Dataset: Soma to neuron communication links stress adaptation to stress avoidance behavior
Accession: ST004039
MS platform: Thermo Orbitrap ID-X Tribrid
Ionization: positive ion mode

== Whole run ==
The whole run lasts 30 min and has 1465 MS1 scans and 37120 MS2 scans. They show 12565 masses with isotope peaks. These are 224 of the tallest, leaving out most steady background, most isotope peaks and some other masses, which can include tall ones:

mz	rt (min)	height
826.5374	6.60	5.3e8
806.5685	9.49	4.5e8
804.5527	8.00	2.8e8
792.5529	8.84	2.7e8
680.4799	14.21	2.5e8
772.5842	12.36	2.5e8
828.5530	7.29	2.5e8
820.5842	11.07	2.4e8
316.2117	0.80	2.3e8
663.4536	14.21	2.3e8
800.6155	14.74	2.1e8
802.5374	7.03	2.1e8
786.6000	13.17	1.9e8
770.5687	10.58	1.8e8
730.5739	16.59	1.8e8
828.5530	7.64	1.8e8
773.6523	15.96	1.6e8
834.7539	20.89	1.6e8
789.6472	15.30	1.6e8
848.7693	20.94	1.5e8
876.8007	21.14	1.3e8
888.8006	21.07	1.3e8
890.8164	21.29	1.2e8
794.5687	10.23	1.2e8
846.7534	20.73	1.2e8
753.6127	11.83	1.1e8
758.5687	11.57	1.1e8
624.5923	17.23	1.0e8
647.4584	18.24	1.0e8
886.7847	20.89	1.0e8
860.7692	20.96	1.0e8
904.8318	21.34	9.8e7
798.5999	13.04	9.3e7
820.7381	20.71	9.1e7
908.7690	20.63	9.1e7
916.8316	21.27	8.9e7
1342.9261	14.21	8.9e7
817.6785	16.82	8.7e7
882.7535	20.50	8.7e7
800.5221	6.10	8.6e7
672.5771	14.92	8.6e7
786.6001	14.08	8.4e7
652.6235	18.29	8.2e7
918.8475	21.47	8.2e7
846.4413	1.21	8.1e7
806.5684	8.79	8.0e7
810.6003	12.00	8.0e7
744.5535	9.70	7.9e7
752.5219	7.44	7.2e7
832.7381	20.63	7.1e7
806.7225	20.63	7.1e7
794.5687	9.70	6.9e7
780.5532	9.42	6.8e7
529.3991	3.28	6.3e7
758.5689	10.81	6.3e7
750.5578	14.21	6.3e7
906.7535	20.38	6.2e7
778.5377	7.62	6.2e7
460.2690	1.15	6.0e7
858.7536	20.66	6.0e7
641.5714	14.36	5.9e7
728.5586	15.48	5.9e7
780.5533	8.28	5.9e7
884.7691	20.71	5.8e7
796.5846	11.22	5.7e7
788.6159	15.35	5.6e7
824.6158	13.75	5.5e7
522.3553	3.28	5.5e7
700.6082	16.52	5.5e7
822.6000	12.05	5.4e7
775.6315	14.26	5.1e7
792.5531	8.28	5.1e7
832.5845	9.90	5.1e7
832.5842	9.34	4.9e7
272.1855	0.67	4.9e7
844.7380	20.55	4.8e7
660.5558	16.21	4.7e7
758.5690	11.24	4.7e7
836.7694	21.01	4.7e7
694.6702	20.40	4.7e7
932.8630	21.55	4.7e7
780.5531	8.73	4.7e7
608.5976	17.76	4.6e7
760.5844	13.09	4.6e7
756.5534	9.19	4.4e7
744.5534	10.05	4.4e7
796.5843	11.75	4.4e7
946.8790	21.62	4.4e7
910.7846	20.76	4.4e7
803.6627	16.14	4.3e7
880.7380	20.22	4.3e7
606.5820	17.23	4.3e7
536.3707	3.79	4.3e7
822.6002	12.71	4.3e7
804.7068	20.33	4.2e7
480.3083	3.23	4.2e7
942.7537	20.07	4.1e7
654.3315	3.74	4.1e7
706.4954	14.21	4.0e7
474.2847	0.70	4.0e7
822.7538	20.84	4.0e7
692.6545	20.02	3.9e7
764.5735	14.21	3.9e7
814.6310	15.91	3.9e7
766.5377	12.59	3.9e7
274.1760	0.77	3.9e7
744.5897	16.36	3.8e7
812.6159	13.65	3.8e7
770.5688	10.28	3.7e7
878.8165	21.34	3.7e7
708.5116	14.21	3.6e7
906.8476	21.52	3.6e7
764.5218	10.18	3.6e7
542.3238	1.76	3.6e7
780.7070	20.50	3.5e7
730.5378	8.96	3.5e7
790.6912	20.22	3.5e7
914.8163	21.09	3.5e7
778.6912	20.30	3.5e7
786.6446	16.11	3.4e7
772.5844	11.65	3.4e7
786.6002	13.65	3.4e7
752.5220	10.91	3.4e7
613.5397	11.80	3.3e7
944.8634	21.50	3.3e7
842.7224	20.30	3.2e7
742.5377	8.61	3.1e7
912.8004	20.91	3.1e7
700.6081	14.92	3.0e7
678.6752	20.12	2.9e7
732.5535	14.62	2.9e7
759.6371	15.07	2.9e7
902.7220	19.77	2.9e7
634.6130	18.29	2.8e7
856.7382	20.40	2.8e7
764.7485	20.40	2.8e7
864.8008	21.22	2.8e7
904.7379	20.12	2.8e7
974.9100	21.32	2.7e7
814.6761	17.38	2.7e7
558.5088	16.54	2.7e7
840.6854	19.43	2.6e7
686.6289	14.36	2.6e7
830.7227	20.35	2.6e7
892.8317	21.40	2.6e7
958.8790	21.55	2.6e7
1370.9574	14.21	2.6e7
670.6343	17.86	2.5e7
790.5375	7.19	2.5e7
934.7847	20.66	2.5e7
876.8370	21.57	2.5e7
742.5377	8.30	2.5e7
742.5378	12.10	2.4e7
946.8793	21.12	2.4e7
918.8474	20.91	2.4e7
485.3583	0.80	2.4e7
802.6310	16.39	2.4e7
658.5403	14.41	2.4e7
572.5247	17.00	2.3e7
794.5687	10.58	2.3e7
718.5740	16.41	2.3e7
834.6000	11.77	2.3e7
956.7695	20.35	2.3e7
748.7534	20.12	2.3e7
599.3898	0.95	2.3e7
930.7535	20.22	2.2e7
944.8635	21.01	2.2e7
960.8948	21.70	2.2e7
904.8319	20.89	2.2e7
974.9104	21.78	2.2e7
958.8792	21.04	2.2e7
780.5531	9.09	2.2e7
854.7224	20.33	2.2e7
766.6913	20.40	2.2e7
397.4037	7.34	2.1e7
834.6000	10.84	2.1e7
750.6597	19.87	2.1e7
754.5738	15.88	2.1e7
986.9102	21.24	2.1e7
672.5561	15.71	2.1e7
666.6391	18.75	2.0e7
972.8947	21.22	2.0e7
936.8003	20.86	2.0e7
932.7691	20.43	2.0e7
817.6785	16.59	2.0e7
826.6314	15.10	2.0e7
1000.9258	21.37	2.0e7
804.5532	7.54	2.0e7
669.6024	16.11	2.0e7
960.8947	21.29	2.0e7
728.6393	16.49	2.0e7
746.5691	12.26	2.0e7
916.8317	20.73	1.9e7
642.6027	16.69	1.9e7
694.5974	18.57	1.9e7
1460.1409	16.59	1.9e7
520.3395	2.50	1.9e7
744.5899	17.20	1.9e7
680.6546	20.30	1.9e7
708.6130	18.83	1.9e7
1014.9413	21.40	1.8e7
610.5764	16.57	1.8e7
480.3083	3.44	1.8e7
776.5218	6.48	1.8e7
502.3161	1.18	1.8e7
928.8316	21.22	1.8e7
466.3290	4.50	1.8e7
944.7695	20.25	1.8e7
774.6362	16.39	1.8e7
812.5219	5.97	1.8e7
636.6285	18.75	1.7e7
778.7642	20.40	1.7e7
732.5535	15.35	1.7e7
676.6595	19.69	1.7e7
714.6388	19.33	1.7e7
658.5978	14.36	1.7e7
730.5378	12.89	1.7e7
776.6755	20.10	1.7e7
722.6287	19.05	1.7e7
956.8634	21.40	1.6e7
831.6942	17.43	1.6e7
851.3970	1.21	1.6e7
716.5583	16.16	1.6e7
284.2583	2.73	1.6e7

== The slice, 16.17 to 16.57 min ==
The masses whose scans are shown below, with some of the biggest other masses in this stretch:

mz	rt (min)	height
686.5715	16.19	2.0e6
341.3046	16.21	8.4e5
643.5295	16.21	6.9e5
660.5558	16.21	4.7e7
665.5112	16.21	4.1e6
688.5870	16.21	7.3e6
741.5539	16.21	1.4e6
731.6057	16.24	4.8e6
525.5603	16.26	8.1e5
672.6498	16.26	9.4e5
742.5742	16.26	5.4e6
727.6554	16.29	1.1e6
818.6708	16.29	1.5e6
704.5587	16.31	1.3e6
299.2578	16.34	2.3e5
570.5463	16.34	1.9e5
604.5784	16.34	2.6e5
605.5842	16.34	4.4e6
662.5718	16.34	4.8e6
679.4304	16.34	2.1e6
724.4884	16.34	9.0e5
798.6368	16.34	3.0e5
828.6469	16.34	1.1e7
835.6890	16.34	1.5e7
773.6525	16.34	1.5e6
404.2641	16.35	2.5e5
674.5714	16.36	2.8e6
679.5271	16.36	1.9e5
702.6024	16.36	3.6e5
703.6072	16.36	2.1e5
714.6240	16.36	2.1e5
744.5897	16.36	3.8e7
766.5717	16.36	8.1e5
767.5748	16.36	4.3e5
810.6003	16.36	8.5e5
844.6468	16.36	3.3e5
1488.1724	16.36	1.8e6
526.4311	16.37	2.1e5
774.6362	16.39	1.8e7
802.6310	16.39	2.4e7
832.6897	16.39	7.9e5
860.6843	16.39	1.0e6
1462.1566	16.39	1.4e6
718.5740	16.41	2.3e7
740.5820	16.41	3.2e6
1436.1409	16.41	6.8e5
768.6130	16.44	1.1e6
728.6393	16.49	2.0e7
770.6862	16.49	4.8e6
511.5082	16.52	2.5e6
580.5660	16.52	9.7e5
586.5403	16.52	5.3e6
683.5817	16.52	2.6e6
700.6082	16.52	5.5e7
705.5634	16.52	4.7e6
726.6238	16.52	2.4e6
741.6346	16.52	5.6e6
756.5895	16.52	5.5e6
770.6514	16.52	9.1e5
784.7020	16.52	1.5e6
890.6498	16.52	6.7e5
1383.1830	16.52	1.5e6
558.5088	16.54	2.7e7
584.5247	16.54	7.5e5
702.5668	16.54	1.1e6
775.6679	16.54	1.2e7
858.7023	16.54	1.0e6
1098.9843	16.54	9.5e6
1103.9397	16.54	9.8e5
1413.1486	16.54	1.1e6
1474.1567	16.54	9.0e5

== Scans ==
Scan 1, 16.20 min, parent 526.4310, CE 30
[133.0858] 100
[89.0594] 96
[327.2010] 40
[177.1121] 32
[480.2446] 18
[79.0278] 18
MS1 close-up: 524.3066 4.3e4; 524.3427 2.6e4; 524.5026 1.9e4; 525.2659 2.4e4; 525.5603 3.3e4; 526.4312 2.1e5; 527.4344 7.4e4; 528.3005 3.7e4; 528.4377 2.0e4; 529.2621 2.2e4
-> C27H60NO8+; most likely C27H56O8 as [M+NH4]+. No structure assigned. Class: Organooxygen compounds.
Peaks: 327.2010 C14H31O8+
Ranked candidates for C27H56O8 [M+NH4]+: CCCCCCCCCCCCCOCCOCCOCCOCCOCCOCCOCCO 0.19; CCCCCCCCCCCC(C)OCCOCCOCCOCCOCCOCCOCCO (in silico) 0.10; other 0.71

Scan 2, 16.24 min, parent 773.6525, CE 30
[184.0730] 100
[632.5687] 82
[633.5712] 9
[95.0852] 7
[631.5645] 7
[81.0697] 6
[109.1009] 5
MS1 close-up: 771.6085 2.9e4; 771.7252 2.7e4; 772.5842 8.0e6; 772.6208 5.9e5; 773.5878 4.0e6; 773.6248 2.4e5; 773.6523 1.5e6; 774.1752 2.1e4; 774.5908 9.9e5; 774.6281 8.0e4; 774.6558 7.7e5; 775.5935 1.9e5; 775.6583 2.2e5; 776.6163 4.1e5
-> Lipid SM 39:1;O2 (C44H89N2O6P, [M+H]+); chains and positions are not fixed.
Peaks: 81.0697 C6H9+; 95.0852 C7H11+; 109.1009 C8H13+; 184.0730 C5H15NO4P+

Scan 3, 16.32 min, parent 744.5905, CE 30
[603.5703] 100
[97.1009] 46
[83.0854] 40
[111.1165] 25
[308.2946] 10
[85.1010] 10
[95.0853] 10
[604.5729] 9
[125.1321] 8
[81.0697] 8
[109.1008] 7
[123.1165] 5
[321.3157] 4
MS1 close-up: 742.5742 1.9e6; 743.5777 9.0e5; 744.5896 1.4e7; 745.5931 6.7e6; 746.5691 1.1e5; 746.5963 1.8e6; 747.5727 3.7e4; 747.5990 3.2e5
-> Best ion formula, uncertain: C42H83NO7P+.
Peaks: 81.0697 C6H9+; 83.0854 C6H11+; 85.1010 C6H13+; 95.0853 C7H11+; 97.1009 C7H13+; 109.1008 C8H13+; 111.1165 C8H15+; 123.1165 C9H15+; 125.1321 C9H17+; 308.2946 C20H38NO+; 603.5703 C40H75O3+

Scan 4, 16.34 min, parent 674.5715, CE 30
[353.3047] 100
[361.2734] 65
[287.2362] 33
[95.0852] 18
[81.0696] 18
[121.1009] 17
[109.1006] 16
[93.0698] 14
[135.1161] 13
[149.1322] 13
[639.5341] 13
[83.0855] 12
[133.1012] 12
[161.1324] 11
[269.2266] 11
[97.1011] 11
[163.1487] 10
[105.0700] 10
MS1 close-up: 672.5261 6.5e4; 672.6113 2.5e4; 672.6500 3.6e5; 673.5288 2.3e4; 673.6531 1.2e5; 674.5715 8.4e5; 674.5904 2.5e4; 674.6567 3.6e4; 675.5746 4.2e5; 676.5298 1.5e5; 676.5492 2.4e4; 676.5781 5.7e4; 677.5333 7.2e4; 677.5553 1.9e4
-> Fragments are those of a diacylglycerol. Mass fits DG 19:1_20:4, C42H72O5, as [M+NH4]+.
Peaks: 81.0696 C6H9+; 83.0855 C6H11+; 93.0698 C7H9+; 95.0852 C7H11+; 97.1011 C7H13+; 105.0700 C8H9+; 109.1006 C8H13+; 121.1009 C9H13+; 133.1012 C10H13+; 135.1161 C10H15+; 149.1322 C11H17+; 161.1324 C12H17+; 163.1487 C12H19+; 269.2266 C20H29+; 287.2362 C20H31O+; 353.3047 C22H41O3+; 361.2734 C23H37O3+; 639.5341 C42H71O4+ (H2O + NH3 lost)

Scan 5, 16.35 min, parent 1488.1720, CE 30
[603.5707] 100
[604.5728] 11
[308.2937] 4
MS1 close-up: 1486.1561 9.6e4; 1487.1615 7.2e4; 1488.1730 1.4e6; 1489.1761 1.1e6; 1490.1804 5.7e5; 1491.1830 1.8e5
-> Best ion formula, uncertain: C84H165N2O14P2+. Another ion of the same compound would help confirm this. Some main peaks are unassigned, so the spectrum may be mixed.

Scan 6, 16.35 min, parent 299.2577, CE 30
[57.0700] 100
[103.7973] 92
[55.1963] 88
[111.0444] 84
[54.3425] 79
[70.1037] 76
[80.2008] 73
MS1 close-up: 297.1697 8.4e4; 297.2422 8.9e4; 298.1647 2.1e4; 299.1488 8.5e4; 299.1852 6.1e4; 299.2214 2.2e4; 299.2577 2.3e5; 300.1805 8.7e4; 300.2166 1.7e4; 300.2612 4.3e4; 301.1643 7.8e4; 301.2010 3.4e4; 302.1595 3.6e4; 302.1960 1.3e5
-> Best ion formula, uncertain: C18H35O3+. Possibly formed in the source. Some main peaks are unassigned, so the spectrum may be mixed.

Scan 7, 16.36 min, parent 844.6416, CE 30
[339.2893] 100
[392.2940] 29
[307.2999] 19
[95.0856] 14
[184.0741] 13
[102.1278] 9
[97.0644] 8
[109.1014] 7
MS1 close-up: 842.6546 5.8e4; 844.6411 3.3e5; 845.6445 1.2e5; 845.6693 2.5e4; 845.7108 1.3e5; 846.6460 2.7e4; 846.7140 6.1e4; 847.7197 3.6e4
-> Likely the lipid PS O-41:2 (C47H90NO9P, [M+H]+).
Peaks: 95.0856 C7H11+; 97.0644 C6H9O+; 102.1278 C6H16N+; 109.1014 C8H13+; 339.2893 C21H39O3+; 392.2940 C27H38NO+

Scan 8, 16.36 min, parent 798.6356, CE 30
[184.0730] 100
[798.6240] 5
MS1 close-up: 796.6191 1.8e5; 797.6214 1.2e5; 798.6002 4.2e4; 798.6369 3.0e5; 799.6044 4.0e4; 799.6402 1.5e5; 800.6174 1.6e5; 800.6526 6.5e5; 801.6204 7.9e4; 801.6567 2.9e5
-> C46H89NO7P+; most likely C46H88NO7P as [M+H]+. No structure assigned.
Peaks: 184.0730 C5H15NO4P+

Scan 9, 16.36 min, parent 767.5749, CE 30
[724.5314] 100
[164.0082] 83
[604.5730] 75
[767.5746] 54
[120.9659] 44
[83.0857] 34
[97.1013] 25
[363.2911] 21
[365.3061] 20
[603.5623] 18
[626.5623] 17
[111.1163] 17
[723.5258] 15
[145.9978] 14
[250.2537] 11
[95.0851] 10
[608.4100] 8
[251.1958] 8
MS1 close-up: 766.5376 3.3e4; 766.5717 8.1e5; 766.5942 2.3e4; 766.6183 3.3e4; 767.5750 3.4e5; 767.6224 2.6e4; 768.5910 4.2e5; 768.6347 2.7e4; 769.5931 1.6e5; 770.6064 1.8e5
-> Best ion formula, uncertain: C42H82NNaO7P+. What was isolated is the M+1 isotope of that ion.

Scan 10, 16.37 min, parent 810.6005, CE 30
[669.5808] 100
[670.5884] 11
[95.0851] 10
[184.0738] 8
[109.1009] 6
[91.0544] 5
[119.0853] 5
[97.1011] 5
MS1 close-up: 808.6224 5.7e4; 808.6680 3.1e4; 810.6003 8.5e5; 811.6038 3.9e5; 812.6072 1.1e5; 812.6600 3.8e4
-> Ion formula C46H85NO8P+; adduct and structure open.
Peaks: 91.0544 C7H7+; 95.0851 C7H11+; 97.1011 C7H13+; 109.1009 C8H13+; 119.0853 C9H11+; 184.0738 C5H15NO4P+; 669.5808 C44H77O4+; 670.5884 C40H81NO4P+

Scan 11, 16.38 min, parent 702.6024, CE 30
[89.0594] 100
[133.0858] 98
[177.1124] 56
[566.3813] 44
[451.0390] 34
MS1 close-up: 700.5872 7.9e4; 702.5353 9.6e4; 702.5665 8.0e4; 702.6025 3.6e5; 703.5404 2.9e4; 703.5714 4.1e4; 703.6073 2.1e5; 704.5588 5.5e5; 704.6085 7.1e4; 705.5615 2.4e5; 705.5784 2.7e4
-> Best ion formula, uncertain: C44H80NO5+.

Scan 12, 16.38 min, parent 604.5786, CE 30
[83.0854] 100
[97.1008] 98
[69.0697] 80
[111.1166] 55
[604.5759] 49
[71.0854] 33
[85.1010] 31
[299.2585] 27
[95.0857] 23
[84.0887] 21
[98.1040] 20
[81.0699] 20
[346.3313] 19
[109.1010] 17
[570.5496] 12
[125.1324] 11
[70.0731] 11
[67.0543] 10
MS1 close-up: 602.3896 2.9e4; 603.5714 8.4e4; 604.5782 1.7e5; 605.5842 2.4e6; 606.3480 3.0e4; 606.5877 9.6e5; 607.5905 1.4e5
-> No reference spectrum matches. No formula scored well. Low-mass fragments fit 125.1324 C9H17+, 111.1166 C8H15+, 109.1010 C8H13+, 97.1008 C7H13+, 95.0857 C7H11+, 85.1010 C6H13+, 83.0854 C6H11+, 81.0699 C6H9+, 71.0854 C5H11+, 69.0697 C5H9+, 67.0543 C5H7+.

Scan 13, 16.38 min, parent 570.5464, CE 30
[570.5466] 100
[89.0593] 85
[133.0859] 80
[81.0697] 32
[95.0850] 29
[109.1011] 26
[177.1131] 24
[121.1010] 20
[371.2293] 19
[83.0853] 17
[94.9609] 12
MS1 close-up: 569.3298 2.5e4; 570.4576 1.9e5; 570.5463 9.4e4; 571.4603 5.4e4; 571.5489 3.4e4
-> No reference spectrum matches. No formula scored well. Low-mass fragments fit 133.0859 C6H13O3+, 121.1010 C9H13+, 109.1011 C8H13+, 95.0850 C7H11+, 89.0593 C4H9O2+, 83.0853 C6H11+, 81.0697 C6H9+. Often a marker: 133.0859 (polyethylene glycol unit), 89.0593 (polyethylene glycol unit); isomers are possible. The spectrum may be mixed.

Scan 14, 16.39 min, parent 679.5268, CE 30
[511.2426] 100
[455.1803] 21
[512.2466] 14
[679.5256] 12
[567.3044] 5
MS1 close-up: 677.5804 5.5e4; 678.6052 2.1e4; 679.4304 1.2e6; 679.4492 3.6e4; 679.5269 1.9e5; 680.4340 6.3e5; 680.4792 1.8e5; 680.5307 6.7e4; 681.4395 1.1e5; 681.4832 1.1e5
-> Elutes with scan 4, and the two masses fit one molecule, C42H72O5, as [M+NH4]+ there and [M+Na]+ here. That would make the ion C42H72NaO5+.

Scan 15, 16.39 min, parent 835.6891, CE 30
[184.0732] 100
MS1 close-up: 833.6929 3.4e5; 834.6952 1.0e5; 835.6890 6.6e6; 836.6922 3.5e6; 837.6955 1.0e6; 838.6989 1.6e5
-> Ion formula C46H96N2O8P+; adduct and structure open.
Peaks: 184.0732 C5H15NO4P+

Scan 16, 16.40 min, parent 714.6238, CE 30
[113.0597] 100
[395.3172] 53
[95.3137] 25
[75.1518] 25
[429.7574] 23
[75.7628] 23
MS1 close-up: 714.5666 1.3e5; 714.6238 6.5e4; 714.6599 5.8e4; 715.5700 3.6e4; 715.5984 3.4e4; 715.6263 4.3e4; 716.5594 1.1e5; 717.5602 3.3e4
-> Best ion formula, uncertain: C42H84NO7+. Some main peaks are unassigned, so the spectrum may be mixed. The spectrum may be mixed.

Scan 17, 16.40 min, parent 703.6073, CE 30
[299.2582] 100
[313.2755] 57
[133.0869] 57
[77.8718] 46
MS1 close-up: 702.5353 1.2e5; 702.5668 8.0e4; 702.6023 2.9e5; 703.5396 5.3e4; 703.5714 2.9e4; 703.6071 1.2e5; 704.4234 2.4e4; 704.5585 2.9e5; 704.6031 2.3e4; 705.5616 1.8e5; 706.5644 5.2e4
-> Best ion formula, uncertain: C44H80NO5+. What was isolated is the M+1 isotope of that ion.

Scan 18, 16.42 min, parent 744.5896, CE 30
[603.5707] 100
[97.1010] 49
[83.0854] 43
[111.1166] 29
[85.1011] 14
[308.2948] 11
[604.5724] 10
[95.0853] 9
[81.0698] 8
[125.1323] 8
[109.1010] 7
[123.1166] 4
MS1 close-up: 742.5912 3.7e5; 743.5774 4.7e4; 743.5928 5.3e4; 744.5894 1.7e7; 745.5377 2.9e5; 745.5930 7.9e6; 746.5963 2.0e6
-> Best ion formula, uncertain: C42H83NO7P+.
Peaks: 81.0698 C6H9+; 83.0854 C6H11+; 85.1011 C6H13+; 95.0853 C7H11+; 97.1010 C7H13+; 109.1010 C8H13+; 111.1166 C8H15+; 123.1166 C9H15+; 125.1323 C9H17+; 308.2948 C20H38NO+; 603.5707 C40H75O3+

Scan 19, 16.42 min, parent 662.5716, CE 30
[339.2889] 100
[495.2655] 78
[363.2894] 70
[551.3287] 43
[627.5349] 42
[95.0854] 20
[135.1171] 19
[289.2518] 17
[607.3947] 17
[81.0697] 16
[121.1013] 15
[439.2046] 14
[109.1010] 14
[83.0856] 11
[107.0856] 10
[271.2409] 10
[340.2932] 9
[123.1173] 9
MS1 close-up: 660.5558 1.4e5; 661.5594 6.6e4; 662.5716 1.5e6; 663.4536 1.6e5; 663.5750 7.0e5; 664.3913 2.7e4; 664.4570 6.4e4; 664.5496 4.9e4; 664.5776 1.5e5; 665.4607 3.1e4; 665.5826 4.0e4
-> Lipid: DG 18:1_20:3 (C41H72O5, [M+NH4]+).
Peaks: 81.0697 C6H9+; 83.0856 C6H11+; 95.0854 C7H11+; 107.0856 C8H11+; 109.1010 C8H13+; 121.1013 C9H13+; 123.1173 C9H15+; 135.1171 C10H15+; 271.2409 C20H31+; 289.2518 C20H33O+; 339.2889 C21H39O3+; 363.2894 C23H39O3+; 627.5349 C41H71O4+ (H2O + NH3 lost)

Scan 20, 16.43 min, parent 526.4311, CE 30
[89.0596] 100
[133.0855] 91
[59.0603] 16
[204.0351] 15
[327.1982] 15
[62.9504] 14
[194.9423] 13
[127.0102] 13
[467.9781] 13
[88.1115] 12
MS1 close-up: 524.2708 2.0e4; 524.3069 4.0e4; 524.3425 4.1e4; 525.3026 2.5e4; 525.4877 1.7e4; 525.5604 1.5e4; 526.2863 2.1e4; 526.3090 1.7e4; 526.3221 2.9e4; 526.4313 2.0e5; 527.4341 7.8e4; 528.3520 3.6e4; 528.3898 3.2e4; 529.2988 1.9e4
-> C27H60NO8+; most likely C27H56O8 as [M+NH4]+. No structure assigned.

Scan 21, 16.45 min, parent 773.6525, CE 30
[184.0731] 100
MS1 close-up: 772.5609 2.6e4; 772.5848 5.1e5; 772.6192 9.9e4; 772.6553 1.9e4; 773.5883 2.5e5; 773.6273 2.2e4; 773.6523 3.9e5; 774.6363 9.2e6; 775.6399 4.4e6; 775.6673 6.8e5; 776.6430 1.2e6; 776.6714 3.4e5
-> Lipid SM 39:1;O2 (C44H89N2O6P, [M+H]+); chains and positions are not fixed.
Peaks: 184.0731 C5H15NO4P+

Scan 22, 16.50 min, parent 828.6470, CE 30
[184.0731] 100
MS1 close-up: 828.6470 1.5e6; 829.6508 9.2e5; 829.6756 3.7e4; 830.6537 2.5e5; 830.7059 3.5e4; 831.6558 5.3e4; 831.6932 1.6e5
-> Best ion formula, uncertain: C47H91NO8P+.
Peaks: 184.0731 C5H15NO4P+

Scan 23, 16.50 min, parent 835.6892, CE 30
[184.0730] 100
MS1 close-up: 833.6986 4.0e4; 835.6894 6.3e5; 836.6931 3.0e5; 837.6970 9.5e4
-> Ion formula C46H96N2O8P+; adduct and structure open.
Peaks: 184.0730 C5H15NO4P+

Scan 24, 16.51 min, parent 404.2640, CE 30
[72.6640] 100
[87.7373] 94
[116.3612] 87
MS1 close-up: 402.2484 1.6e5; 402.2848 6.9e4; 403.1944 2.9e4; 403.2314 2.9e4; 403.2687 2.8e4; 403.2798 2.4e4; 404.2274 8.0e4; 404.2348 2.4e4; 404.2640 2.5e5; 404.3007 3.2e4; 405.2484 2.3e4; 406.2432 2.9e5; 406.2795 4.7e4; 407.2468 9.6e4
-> Best ion formula, uncertain: C20H38NO7+. A better scan would help confirm this. Some main peaks are unassigned, so the spectrum may be mixed.

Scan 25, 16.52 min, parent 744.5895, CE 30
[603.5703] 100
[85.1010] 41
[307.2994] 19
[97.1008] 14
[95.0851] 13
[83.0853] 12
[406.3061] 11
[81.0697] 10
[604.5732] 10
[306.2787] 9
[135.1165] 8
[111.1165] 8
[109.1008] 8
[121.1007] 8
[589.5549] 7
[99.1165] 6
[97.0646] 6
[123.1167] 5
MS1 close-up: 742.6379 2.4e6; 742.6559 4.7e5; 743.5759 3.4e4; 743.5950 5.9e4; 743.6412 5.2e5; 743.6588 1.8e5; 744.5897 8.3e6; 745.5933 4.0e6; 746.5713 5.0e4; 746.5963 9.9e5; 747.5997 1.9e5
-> Best ion formula, uncertain: C42H83NO7P+.
Peaks: 81.0697 C6H9+; 83.0853 C6H11+; 85.1010 C6H13+; 95.0851 C7H11+; 97.0646 C6H9O+; 97.1008 C7H13+; 99.1165 C7H15+; 109.1008 C8H13+; 111.1165 C8H15+; 121.1007 C9H13+; 123.1167 C9H15+; 135.1165 C10H15+; 306.2787 C20H36NO+; 307.2994 C21H39O+; 406.3061 C21H45NO4P+; 589.5549 C39H73O3+; 603.5703 C40H75O3+

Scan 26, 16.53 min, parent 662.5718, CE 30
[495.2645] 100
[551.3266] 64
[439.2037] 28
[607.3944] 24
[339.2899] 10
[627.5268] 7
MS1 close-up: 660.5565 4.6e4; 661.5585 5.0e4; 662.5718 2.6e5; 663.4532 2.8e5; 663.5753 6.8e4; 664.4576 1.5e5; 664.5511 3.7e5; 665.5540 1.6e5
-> Ion formula C41H76NO5+; adduct and structure open. Some main peaks are unassigned, so the spectrum may be mixed.

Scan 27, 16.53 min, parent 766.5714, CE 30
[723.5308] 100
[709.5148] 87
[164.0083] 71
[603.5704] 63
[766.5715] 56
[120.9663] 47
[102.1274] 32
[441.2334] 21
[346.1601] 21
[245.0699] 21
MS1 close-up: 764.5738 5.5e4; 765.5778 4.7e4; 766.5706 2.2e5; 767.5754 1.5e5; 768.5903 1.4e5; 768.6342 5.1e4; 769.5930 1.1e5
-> Best ion formula, uncertain: C42H82NNaO7P+.

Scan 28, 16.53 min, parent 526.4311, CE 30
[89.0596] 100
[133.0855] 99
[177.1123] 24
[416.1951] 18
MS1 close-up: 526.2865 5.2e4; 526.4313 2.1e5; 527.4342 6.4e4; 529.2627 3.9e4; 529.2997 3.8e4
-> C27H60NO8+; most likely C27H56O8 as [M+NH4]+. No structure assigned. Class: Organooxygen compounds.
Ranked candidates for C27H56O8 [M+NH4]+: CCCCCCCCCCCCCOCCOCCOCCOCCOCCOCCOCCO 0.19; CCCCCCCCCCCC(C)OCCOCCOCCOCCOCCOCCOCCO (in silico) 0.10; other 0.71

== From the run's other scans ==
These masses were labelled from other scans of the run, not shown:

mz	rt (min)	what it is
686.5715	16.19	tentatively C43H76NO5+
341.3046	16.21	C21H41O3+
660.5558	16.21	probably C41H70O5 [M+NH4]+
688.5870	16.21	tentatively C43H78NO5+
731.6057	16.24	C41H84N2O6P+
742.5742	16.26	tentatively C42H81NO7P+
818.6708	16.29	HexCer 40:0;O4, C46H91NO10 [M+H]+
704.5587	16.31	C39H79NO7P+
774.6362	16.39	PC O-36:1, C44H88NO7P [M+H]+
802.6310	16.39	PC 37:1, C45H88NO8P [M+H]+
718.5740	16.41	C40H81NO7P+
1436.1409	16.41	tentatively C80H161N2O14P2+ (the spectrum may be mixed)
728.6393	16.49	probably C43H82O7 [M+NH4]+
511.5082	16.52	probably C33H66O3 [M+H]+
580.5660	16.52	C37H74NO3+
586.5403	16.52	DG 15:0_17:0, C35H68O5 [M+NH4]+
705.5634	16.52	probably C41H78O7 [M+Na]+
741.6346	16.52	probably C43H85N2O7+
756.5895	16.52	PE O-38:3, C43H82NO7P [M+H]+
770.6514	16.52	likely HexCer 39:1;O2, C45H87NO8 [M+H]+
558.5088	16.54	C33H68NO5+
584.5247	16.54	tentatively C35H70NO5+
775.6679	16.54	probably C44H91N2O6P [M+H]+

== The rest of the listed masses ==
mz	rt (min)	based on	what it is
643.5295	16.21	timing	probably [M+H]+ of the molecule that gives 660.5558 (C41H70O5)
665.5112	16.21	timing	probably [M+Na]+ of the molecule that gives 660.5558 (C41H70O5)
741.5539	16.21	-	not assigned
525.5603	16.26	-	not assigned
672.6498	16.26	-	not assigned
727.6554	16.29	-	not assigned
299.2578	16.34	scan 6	tentatively C18H35O3+ (the spectrum may be mixed)
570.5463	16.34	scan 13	not assigned
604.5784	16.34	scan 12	not assigned
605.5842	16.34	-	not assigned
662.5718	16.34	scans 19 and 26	DG 18:1_20:3, C41H72O5 [M+NH4]+
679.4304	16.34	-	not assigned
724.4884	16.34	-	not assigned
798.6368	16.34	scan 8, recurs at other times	probably C46H88NO7P [M+H]+ (perhaps background, or a peak's tail)
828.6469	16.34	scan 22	tentatively C47H91NO8P+
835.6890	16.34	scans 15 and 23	C46H96N2O8P+
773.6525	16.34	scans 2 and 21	SM 39:1;O2, C44H89N2O6P [M+H]+
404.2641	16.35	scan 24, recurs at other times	tentatively C20H38NO7+ (the spectrum may be mixed) (perhaps background, or a peak's tail)
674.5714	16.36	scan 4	DG 19:1_20:4, C42H72O5 [M+NH4]+
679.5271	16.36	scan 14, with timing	probably [M+Na]+ of the molecule that gives 674.5714 (DG 19:1_20:4)
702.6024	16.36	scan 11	tentatively C44H80NO5+
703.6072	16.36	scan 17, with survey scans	probably an isotope peak of 702.6024
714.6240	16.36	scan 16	tentatively C42H84NO7+ (the spectrum may be mixed)
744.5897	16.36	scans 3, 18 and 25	tentatively C42H83NO7P+
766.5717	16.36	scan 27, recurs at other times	tentatively C42H82NNaO7P+ (perhaps background, or a peak's tail)
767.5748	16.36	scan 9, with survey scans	probably an isotope peak of 766.5717
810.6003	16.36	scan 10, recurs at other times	C46H85NO8P+ (perhaps background, or a peak's tail)
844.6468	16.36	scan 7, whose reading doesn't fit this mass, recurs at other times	not assigned (perhaps background, or a peak's tail)
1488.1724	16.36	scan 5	tentatively C84H165N2O14P2+ (the spectrum may be mixed)
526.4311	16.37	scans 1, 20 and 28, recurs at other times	probably C27H56O8 [M+NH4]+ (perhaps background, or a peak's tail)
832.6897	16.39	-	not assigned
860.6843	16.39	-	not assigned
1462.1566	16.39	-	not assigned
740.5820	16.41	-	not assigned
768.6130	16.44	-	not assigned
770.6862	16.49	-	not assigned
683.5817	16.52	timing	probably [M+H]+ of the molecule that gives 705.5634 (C41H78O7)
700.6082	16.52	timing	probably [M+NH4]+ of the molecule that gives 705.5634 (C41H78O7)
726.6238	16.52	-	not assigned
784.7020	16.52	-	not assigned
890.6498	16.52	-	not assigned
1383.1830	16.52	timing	probably [2M+NH4]+ of the molecule that gives 705.5634 (C41H78O7)
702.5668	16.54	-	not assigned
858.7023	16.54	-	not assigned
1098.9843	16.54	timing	probably [2M+NH4]+ of the molecule that gives 558.5088 (C33H64O5)
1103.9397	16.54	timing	probably [2M+Na]+ of the molecule that gives 558.5088 (C33H64O5)
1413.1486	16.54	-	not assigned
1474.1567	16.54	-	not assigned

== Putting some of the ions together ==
- At 16.21 min, 3 masses probably come from one molecule, C41H70O5: 660.5558 [M+NH4]+, 643.5295 [M+H]+ and 665.5112 [M+Na]+.
- At 16.36 min, 2 masses probably come from one molecule, DG 19:1_20:4 (C42H72O5): 674.5714 [M+NH4]+ and 679.5271 [M+Na]+.
- At 16.52 min, 4 masses probably come from one molecule, C41H78O7: 705.5634 [M+Na]+, 683.5817 [M+H]+, 700.6082 [M+NH4]+ and 1383.1830 [2M+NH4]+.
- At 16.54 min, 3 masses probably come from one molecule, C33H64O5: 558.5088 [M+NH4]+, 1103.9397 [2M+Na]+ and 1098.9843 [2M+NH4]+.